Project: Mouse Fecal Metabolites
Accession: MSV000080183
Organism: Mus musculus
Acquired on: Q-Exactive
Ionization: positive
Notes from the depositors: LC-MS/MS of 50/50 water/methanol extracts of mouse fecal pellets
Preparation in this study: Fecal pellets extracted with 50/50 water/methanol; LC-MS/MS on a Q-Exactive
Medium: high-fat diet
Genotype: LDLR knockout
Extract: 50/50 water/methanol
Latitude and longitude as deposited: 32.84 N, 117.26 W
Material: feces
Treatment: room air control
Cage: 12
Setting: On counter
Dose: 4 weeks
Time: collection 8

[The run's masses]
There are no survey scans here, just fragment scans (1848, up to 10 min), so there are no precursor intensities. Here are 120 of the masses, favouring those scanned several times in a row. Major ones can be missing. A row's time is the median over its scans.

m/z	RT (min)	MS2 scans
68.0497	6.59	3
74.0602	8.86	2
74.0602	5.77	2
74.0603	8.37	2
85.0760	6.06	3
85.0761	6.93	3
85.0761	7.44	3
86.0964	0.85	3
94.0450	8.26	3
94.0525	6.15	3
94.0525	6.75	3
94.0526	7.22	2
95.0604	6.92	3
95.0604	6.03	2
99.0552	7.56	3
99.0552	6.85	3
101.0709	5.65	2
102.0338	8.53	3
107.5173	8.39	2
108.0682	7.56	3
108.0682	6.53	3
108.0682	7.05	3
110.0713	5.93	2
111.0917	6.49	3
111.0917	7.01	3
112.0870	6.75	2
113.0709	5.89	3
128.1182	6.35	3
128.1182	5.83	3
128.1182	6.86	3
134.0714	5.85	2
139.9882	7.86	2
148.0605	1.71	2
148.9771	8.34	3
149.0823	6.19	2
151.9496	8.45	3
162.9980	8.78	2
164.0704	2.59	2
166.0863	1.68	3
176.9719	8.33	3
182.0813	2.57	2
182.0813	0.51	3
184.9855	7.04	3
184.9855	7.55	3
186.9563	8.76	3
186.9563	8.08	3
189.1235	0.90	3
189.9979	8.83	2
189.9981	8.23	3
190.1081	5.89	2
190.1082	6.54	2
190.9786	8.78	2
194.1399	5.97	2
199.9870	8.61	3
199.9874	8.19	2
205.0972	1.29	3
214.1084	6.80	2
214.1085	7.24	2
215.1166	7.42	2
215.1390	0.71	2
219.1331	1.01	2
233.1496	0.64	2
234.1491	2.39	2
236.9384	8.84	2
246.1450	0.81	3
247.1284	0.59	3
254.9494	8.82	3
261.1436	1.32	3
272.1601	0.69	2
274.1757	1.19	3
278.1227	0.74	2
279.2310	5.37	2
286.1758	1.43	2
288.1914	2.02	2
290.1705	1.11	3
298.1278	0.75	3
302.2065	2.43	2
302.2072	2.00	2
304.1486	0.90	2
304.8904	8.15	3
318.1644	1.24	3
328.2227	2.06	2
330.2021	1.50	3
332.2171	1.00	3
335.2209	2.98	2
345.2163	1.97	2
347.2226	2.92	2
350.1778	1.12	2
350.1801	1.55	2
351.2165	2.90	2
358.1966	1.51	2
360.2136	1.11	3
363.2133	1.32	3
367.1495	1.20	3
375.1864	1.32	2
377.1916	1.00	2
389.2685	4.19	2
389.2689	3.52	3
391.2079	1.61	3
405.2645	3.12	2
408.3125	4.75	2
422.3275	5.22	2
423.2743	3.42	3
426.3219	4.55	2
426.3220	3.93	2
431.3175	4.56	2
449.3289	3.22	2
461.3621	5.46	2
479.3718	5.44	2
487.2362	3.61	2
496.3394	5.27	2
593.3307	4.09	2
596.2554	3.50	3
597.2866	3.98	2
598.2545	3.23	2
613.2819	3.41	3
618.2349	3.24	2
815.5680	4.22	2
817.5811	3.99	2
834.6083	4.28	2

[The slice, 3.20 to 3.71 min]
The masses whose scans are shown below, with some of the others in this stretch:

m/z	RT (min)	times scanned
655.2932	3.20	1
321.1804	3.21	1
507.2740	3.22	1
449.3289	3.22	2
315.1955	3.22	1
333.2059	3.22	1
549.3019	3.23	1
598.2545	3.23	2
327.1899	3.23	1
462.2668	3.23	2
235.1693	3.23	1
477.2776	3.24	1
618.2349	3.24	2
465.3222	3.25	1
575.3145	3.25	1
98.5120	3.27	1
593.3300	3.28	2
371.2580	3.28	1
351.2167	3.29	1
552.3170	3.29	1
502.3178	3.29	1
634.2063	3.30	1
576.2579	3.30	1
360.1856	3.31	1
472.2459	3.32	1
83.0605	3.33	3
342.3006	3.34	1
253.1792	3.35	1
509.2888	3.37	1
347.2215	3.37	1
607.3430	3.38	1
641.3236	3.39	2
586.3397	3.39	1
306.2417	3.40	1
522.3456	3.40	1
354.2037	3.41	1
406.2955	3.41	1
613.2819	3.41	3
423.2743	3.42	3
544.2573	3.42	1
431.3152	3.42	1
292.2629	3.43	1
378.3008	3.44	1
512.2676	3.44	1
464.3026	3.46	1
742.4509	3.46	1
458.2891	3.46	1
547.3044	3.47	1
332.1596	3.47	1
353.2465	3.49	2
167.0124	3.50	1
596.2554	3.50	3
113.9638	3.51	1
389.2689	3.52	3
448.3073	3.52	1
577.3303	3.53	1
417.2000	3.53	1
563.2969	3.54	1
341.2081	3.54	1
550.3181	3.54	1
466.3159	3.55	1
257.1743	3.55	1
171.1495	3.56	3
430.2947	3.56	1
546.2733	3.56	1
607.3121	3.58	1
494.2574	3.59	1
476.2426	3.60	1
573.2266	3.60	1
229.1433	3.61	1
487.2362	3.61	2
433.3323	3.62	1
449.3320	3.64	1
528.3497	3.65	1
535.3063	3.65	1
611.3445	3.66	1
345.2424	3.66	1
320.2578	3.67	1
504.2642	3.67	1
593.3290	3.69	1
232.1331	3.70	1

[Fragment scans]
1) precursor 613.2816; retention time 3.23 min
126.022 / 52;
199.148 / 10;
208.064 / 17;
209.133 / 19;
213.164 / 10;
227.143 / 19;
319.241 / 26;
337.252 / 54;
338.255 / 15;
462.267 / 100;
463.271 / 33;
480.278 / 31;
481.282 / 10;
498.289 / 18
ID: Assigned ions: 480.278 C22H42NO10+, 462.267 C22H40NO9+, 126.022 C2H8NO3S+. Tentatively 3-Sulfocholyltaurine, CC(CCC(=O)NCCS(=O)(=O)O)C1CCC2C3C(O)CC4CC(OS(=O)(=O)O)CCC4(C)C3CC(O)C12C or a related isomer (C26H45NO10S2, [M+NH4]+). Likely class: Steroids and steroid derivatives.
Ranked candidates for C26H45NO10S2 [M+NH4]+: 3-Sulfocholyltaurine, CC(CCC(=O)NCCS(=O)(=O)O)C1CCC2C3C(O)CC4CC(OS(=O)(=O)O)CCC4(C)C3CC(O)C12C 0.28; CC(CCC(=O)NCCS(=O)(=O)O)C1CCC2C3C(OS(=O)(=O)O)CC4CC(O)CCC4(C)C3CC(O)C12C 0.14; CC(CCC(=O)NCCS(=O)(=O)O)C1CCC2C3C(O)CC4CC(O)CCC4(C)C3CC(OS(=O)(=O)O)C12C (in silico) 0.03; not listed 0.55

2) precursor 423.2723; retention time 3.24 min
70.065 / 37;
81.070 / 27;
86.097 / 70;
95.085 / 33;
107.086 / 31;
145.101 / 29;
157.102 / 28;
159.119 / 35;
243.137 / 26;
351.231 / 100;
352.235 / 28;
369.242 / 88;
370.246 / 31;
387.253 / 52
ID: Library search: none. No formula scored well. Losses from the precursor: 2 H2O to 387.253, 3 H2O to 369.242. By mass alone: 145.101 C11H13+, 107.086 C8H11+, 95.085 C7H11+, 86.097 C5H12N+, 70.065 C4H8N+. Often a marker: 86.097 (leucine or isoleucine immonium), 70.065 (proline immonium); isomers are possible.

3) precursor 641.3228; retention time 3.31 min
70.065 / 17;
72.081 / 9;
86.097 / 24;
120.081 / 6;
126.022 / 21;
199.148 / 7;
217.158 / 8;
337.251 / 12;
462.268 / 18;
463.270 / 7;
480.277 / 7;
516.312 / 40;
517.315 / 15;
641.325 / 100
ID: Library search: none. No formula scored well. By mass alone: 120.081 C8H10N+, 86.097 C5H12N+, 72.081 C4H10N+, 70.065 C4H8N+. Often a marker: 120.081 (phenylalanine immonium), 86.097 (leucine or isoleucine immonium), 70.065 (proline immonium); isomers are possible.

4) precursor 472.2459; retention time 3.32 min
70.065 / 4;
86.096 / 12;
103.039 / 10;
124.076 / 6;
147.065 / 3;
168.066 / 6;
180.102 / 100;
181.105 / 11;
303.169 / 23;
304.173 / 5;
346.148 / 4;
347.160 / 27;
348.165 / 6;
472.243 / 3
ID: Tentative composition C25H34N3O6+. This spectrum alone may not be enough to confirm it.
Ranked candidates for C25H33N3O6 [M+H]+: O=C(C=Cc1ccc(O)c(O)c1)NCCCCNCCCNC(=O)CCc1ccc(O)c(O)c1 0.10; NCCCCN(CCCNC(=O)CCc1ccc(O)c(O)c1)C(=O)C=Cc1ccc(O)c(O)c1 (in silico) 0.03; not listed 0.87

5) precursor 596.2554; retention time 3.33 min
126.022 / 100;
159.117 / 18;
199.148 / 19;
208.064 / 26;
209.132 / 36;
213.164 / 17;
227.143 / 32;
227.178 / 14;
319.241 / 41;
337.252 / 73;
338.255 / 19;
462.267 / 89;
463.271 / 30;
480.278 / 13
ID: Assigned ions: 462.267 C22H40NO9+, 337.252 C24H33O+, 319.241 C24H31+, 227.143 C16H19O+, 209.132 C16H17+, 126.022 C2H8NO3S+. Tentatively 3-Sulfocholyltaurine, CC(CCC(=O)NCCS(=O)(=O)O)C1CCC2C3C(O)CC4CC(OS(=O)(=O)O)CCC4(C)C3CC(O)C12C or a related isomer (C26H45NO10S2, [M+H]+). Likely class: Steroids and steroid derivatives.
Ranked candidates for C26H45NO10S2 [M+H]+: 3-Sulfocholyltaurine, CC(CCC(=O)NCCS(=O)(=O)O)C1CCC2C3C(O)CC4CC(OS(=O)(=O)O)CCC4(C)C3CC(O)C12C 0.40; CC(CCC(=O)NCCS(=O)(=O)O)C1CCC2C3C(OS(=O)(=O)O)CC4CC(O)CCC4(C)C3CC(O)C12C 0.13; CC(CCC(=O)NCCS(=O)(=O)O)C1CCC2C3C(OS(=O)(=O)O)C(O)C4CC(O)CCC4(C)C3CCC12C 0.06; not listed 0.41

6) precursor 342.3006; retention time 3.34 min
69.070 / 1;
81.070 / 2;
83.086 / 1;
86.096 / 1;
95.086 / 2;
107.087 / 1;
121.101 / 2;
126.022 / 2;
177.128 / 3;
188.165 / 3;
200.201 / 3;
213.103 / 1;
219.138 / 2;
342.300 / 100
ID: Tentative composition C20H40NO3+.

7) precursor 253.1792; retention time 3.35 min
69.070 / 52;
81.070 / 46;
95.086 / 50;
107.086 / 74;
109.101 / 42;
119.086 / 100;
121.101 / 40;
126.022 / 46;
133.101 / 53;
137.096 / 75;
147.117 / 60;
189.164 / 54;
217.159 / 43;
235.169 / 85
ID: Assigned ions: 235.169 C15H23O2+, 137.096 C9H13O+, 119.086 C9H11+, 107.086 C8H11+. Composition C15H25O3+; not identified further.

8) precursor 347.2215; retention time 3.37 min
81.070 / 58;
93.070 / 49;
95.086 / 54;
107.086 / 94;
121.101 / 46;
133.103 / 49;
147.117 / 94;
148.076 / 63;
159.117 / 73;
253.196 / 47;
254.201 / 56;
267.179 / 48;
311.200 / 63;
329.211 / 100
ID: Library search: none. No formula scored well. Losses from the precursor: H2O to 329.211, 2 H2O to 311.200. By mass alone: 159.117 C12H15+, 147.117 C11H15+, 107.086 C8H11+, 95.086 C7H11+, 81.070 C6H9+.

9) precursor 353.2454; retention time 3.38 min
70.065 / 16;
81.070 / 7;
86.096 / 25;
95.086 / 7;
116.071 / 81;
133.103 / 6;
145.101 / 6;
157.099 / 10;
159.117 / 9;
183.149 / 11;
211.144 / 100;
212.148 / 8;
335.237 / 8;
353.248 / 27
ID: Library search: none. Candidate ion formulas, none certain: C19H33N2O4+, score 0.12. By mass alone: 159.117 C12H15+, 116.071 C5H10NO2+, 86.096 C5H12N+, 81.070 C6H9+, 70.065 C4H8N+. Often a marker: 86.096 (leucine or isoleucine immonium), 70.065 (proline immonium); isomers are possible.

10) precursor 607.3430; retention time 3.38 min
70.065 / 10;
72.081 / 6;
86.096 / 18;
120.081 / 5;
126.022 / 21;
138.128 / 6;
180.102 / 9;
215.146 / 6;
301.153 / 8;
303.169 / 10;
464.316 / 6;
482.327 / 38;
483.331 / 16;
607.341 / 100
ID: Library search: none. Candidate ion formulas, none certain: C32H51N2O7S+, score 0.08. By mass alone: 138.128 C9H16N+, 120.081 C8H10N+, 86.096 C5H12N+, 72.081 C4H10N+, 70.065 C4H8N+. Often a marker: 86.096 (leucine or isoleucine immonium), 70.065 (proline immonium); isomers are possible.

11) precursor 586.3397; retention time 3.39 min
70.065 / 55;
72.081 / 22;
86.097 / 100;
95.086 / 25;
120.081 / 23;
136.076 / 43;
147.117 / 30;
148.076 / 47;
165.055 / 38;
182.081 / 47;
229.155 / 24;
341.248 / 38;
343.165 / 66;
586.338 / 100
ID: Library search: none. No formula scored well. By mass alone: 147.117 C11H15+, 120.081 C8H10N+, 95.086 C7H11+, 86.097 C5H12N+, 70.065 C4H8N+. Often a marker: 120.081 (phenylalanine immonium), 86.097 (leucine or isoleucine immonium), 70.065 (proline immonium); isomers are possible.

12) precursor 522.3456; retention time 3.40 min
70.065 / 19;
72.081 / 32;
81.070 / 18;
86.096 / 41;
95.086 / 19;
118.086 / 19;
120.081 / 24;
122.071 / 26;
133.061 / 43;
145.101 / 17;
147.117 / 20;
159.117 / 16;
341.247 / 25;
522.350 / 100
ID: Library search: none. No formula scored well. By mass alone: 147.117 C11H15+, 120.081 C8H10N+, 95.086 C7H11+, 86.096 C5H12N+, 72.081 C4H10N+. Often a marker: 120.081 (phenylalanine immonium), 86.096 (leucine or isoleucine immonium); isomers are possible.

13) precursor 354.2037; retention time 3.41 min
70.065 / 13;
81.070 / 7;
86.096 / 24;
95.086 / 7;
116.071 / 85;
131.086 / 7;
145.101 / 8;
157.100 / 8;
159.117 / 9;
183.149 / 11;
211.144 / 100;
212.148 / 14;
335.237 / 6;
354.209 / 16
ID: Ion C17H28N3O5+, likely [M+H]+ of C17H27N3O5; structure open.

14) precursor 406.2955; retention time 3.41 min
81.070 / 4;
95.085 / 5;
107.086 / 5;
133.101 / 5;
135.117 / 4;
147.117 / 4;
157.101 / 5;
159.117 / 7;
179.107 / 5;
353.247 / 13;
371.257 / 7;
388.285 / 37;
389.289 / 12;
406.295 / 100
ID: Ion C24H40NO4+, likely [M+H]+ of C24H39NO4; structure open. Likely class: Steroids and steroid derivatives. A better scan would help confirm this.

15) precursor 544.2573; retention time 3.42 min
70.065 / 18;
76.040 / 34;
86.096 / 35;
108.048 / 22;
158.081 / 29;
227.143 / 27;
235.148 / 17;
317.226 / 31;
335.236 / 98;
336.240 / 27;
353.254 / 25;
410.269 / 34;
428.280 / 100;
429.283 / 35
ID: Peaks explained: 335.236 C24H31O+, 317.226 C24H29+, 227.143 C16H19O+, 158.081 C7H12NO3+, 86.096 C5H12N+, 76.040 C2H6NO2+. Ion C26H42NO9S+, likely [M+H]+ of C26H41NO9S; structure open. Likely class: Steroids and steroid derivatives.
Ranked candidates for C26H41NO9S [M+H]+: CC(CCC(=O)NCC(=O)O)C1CCC2C3C(=O)CC4CC(OS(=O)(=O)O)CCC4(C)C3CC(O)C12C (in silico) 0.08; CC(CCC(=O)NCC(=O)O)C1CCC2C3C(=O)CC4CC(O)CCC4(C)C3CC(OS(=O)(=O)O)C12C (in silico) 0.03; not listed 0.89

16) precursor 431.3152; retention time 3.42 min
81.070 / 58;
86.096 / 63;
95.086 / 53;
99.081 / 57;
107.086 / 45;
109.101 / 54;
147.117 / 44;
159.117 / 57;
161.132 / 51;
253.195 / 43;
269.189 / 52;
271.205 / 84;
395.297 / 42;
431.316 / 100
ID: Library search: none. No formula scored well. By mass alone: 159.117 C12H15+, 109.101 C8H13+, 99.081 C6H11O+, 86.096 C5H12N+, 81.070 C6H9+. Often a marker: 86.096 (leucine or isoleucine immonium); isomers are possible.

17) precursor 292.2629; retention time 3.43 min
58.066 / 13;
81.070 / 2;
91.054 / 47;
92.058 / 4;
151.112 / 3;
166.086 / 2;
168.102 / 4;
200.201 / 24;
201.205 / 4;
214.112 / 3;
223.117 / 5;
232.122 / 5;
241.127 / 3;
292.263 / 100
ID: Ion C19H34NO+, likely [M]+ of C19H34NO; structure open.
Ranked candidates for C19H34NO [M]+: C[N+](C)(CCCCCCCCCCO)Cc1ccccc1 (in silico) 0.22; not listed 0.78

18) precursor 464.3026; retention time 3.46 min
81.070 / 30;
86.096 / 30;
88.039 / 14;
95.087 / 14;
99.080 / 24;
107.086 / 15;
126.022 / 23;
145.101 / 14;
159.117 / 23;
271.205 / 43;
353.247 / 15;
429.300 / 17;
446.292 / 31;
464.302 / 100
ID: Ion C26H42NO6+, likely [M+H]+ of C26H41NO6; structure open. A better scan would help confirm this.

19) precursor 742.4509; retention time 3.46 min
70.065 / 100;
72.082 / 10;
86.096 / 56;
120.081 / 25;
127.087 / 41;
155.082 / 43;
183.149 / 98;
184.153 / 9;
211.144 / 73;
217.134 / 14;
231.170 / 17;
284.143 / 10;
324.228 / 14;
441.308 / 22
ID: Ion C38H60N7O8+, likely [M+H]+ of C38H59N7O8; structure open.
Ranked candidates for C38H59N7O8 [M+H]+: CCC(C)C(NC(=O)C(NC(=O)C1CCCN1C(=O)C(Cc1ccccc1)NC(=O)C1CCCN1C(=O)CN)C(C)CC)C(=O)NC(C(=O)O)C(C)C 0.48; CCC(C)C(NC(=O)C1CCCN1C(=O)C(Cc1ccccc1)NC(=O)C1CCCN1C(=O)CN)C(=O)NC(CC(C)C)C(=O)NC(C(=O)O)C(C)C 0.12; not listed 0.40

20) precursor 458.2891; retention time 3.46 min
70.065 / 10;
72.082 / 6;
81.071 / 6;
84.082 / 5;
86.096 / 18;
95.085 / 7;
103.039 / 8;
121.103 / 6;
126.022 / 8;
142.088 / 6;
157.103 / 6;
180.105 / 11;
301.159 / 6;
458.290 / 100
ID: Tentative composition C27H40NO5+. A better scan would help confirm this.

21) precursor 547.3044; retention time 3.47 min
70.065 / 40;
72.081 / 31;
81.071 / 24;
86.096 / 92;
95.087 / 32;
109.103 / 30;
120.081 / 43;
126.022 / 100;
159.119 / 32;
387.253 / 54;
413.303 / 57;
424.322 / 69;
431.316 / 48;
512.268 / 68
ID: Tentative composition C26H47N2O8S+. Another ion of the same compound would help confirm this.

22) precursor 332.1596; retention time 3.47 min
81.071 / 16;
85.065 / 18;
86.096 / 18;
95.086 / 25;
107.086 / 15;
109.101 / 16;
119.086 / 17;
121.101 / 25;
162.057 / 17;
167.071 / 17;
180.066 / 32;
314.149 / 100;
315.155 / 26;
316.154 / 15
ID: Tentative composition C17H22N3O4+. This spectrum alone may not be enough to confirm it.

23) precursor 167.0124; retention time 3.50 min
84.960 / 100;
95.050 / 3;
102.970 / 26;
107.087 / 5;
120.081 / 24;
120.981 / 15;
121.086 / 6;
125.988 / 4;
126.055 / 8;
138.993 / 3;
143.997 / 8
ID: Probably not a sample metabolite as such: calcium adduct ion, CaC5H7N2O2+. A better scan would help confirm this.

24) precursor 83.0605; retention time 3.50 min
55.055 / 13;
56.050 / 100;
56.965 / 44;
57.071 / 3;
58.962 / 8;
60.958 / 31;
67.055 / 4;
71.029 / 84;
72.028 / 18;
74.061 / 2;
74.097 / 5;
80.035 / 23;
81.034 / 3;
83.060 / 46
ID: Composition C4H7N2+; not identified further. A better scan would help confirm this. Some main peaks are unassigned, so the spectrum may be mixed.

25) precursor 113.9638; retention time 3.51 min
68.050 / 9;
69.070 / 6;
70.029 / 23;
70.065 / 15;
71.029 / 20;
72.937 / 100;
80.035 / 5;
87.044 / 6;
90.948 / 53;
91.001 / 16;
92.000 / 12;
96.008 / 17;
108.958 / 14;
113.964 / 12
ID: Probably not a sample metabolite as such: iron adduct ion, FeC2H4NO+.

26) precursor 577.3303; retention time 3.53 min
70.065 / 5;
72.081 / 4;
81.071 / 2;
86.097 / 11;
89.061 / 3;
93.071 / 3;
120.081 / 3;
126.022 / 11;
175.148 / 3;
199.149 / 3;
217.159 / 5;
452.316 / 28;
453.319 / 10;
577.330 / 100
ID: Tentative composition C31H49N2O6S+.

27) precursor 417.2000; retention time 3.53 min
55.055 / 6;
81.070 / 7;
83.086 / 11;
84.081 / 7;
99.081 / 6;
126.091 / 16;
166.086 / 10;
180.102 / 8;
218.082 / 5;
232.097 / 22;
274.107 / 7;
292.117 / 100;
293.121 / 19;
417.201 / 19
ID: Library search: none. No formula scored well. By mass alone: 84.081 C5H10N+, 83.086 C6H11+, 81.070 C6H9+, 55.055 C4H7+.

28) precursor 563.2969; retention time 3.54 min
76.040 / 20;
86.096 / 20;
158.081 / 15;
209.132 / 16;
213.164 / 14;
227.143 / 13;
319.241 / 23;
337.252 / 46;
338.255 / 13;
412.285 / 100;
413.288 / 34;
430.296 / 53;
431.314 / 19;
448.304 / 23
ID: Peaks explained: 431.314 C22H43N2O6+, 86.096 C5H12N+, 76.040 C2H6NO2+. Composition C26H47N2O9S+; not identified further. Likely class: Steroids and steroid derivatives.

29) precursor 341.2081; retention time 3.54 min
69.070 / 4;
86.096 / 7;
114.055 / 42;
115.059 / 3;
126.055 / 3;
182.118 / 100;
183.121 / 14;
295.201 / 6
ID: Ion C17H29N2O5+, likely [M+H]+ of C17H28N2O5; structure open. A better scan would help confirm this.

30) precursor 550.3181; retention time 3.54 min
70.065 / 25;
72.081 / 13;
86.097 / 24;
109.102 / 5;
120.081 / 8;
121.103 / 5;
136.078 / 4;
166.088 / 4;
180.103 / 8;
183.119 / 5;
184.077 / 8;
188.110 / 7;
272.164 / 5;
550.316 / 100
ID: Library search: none. No formula scored well. By mass alone: 120.081 C8H10N+, 86.097 C5H12N+, 72.081 C4H10N+, 70.065 C4H8N+. Often a marker: 120.081 (phenylalanine immonium), 86.097 (leucine or isoleucine immonium), 70.065 (proline immonium); isomers are possible.

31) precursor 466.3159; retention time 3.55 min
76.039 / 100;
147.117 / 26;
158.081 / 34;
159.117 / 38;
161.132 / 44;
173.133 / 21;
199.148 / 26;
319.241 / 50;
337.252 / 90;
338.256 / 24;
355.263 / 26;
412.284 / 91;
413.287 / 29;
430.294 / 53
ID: [M+H]+ of C26H43NO6; best candidate, uncertain: glycohyocholic acid, CC(CCC(=O)NCC(=O)O)C1CCC2C3C(O)C(O)C4CC(O)CCC4(C)C3CCC12C.
Ranked candidates for C26H43NO6 [M+H]+: glycohyocholic acid, CC(CCC(=O)NCC(=O)O)C1CCC2C3C(O)C(O)C4CC(O)CCC4(C)C3CCC12C 0.67; not listed 0.33

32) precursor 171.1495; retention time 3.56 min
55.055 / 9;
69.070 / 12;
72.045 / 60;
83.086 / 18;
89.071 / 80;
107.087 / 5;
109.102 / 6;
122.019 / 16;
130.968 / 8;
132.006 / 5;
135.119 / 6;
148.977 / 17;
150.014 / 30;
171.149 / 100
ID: [M+H]+ of C9H18N2O; best candidate, uncertain: 3-Cyclohexyl-1,1-dimethylurea, CN(C)C(=O)NC1CCCCC1.
Ranked candidates for C9H18N2O [M+H]+: 3-Cyclohexyl-1,1-dimethylurea, CN(C)C(=O)NC1CCCCC1 0.62; not listed 0.38

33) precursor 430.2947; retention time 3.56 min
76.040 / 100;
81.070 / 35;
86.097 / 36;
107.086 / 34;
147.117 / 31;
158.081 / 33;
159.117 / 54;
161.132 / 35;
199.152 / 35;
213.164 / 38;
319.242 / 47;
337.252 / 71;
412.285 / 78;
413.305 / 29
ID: Appears at about the same time as scan 31, and together they fit one molecule, C26H43NO6, as [M+H]+ there and [M+H-2H2O]+ here. The ion is then C26H40NO4+.

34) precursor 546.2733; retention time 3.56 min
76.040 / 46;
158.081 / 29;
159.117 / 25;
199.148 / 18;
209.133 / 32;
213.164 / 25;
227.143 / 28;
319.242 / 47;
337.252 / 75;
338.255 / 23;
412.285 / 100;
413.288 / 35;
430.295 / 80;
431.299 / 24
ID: Composition C26H44NO9S+; not identified further. Likely class: Steroids and steroid derivatives.

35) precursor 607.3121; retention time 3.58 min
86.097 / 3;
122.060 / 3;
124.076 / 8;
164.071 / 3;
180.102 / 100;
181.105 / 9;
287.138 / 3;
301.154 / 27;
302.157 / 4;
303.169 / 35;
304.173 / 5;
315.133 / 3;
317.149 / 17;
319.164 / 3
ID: Tentative composition C33H43N4O7+. Likely class: Tetrapyrroles and derivatives.

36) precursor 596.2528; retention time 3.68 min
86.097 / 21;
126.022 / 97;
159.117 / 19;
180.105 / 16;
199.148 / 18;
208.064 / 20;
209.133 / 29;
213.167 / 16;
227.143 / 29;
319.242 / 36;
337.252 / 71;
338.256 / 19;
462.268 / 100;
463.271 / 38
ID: Tentatively 3-Sulfocholyltaurine, CC(CCC(=O)NCCS(=O)(=O)O)C1CCC2C3C(O)CC4CC(OS(=O)(=O)O)CCC4(C)C3CC(O)C12C or a related isomer (C26H45NO10S2, [M+H]+). Likely class: Steroids and steroid derivatives.
Ranked candidates for C26H45NO10S2 [M+H]+: 3-Sulfocholyltaurine, CC(CCC(=O)NCCS(=O)(=O)O)C1CCC2C3C(O)CC4CC(OS(=O)(=O)O)CCC4(C)C3CC(O)C12C 0.40; CC(CCC(=O)NCCS(=O)(=O)O)C1CCC2C3C(OS(=O)(=O)O)CC4CC(O)CCC4(C)C3CC(O)C12C 0.13; CC(CCC(=O)NCCS(=O)(=O)O)C1CCC2C3C(OS(=O)(=O)O)C(O)C4CC(O)CCC4(C)C3CCC12C 0.06; not listed 0.41

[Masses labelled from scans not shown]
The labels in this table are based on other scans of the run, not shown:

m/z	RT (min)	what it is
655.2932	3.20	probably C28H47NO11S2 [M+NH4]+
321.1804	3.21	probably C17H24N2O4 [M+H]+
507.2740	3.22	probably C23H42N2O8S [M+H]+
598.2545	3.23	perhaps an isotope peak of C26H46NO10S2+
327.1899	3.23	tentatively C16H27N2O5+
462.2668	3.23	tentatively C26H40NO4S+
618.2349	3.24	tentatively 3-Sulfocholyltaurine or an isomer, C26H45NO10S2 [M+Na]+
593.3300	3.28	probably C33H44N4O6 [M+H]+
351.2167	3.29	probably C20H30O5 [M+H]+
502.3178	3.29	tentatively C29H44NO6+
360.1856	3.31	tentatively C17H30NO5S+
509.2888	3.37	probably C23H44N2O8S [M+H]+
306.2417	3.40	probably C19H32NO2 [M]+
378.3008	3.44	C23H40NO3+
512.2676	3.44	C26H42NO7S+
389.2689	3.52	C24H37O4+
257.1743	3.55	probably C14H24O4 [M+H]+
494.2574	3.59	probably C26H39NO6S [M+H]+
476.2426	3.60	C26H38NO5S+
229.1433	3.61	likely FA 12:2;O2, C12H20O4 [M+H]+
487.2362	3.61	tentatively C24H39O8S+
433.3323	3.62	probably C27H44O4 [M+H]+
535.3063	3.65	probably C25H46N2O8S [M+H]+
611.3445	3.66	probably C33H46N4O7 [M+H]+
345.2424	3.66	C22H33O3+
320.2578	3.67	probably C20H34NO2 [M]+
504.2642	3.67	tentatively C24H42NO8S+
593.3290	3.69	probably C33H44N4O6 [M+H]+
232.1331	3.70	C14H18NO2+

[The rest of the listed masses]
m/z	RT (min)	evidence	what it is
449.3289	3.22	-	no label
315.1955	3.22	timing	probably [M+H-2H2O]+ of the molecule that gives 351.2167 (C20H30O5)
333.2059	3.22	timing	probably [M+H-H2O]+ of the molecule that gives 351.2167 (C20H30O5)
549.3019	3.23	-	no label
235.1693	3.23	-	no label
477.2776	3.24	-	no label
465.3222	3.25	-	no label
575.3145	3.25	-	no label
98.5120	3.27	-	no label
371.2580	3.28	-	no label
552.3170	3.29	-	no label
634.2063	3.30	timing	probably [M+K]+ of the molecule that gives 618.2349 (tentatively 3-Sulfocholyltaurine or an isomer)
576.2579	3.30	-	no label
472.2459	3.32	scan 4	tentatively C25H34N3O6+
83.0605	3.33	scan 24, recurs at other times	probably C4H7N2+ (the spectrum may be mixed) (perhaps background, or a peak's tail)
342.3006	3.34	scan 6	tentatively C20H40NO3+
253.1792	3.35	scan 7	C15H25O3+
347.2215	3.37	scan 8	no label
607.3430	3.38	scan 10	no label
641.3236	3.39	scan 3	no label
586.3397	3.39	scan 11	no label
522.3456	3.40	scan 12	no label
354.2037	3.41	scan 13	probably C17H27N3O5 [M+H]+
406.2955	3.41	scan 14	probably C24H39NO4 [M+H]+
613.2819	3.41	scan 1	tentatively 3-Sulfocholyltaurine or an isomer, C26H45NO10S2 [M+NH4]+
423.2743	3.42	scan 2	no label
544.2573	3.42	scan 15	probably C26H41NO9S [M+H]+
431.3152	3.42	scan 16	no label
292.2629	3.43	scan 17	probably C19H34NO [M]+
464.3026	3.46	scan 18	probably C26H41NO6 [M+H]+
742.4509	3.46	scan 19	probably C38H59N7O8 [M+H]+
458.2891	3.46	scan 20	tentatively C27H40NO5+
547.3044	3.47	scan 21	tentatively C26H47N2O8S+
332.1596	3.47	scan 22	tentatively C17H22N3O4+
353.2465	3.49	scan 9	no label
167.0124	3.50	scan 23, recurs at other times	probably a calcium adduct ion (perhaps background, or a peak's tail)
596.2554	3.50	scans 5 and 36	tentatively 3-Sulfocholyltaurine or an isomer, C26H45NO10S2 [M+H]+
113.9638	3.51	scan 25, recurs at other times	probably an iron adduct ion (perhaps background, or a peak's tail)
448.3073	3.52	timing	probably [M+H-H2O]+ of the molecule that gives 466.3159 (tentatively glycohyocholic acid)
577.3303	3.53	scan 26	tentatively C31H49N2O6S+
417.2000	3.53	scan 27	no label
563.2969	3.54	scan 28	C26H47N2O9S+
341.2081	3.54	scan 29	probably C17H28N2O5 [M+H]+
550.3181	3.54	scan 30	no label
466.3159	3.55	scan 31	tentatively glycohyocholic acid, C26H43NO6 [M+H]+
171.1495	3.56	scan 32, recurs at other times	tentatively 3-Cyclohexyl-1,1-dimethylurea, C9H18N2O [M+H]+ (perhaps background, or a peak's tail)
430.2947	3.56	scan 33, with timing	probably [M+H-2H2O]+ of the molecule that gives 466.3159 (tentatively glycohyocholic acid)
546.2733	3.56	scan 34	C26H44NO9S+
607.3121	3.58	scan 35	tentatively C33H43N4O7+
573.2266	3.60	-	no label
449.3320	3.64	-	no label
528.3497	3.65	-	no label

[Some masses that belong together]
- At 3.24 min, 2 masses probably come from one molecule, tentatively 3-Sulfocholyltaurine or an isomer (C26H45NO10S2): 618.2349 [M+Na]+ and 634.2063 [M+K]+.
- At 3.29 min, 3 masses probably come from one molecule, C20H30O5: 351.2167 [M+H]+, 333.2059 [M+H-H2O]+ and 315.1955 [M+H-2H2O]+.
- At 3.55 min, 3 masses probably come from one molecule, tentatively glycohyocholic acid (C26H43NO6): 466.3159 [M+H]+, 448.3073 [M+H-H2O]+ and 430.2947 [M+H-2H2O]+.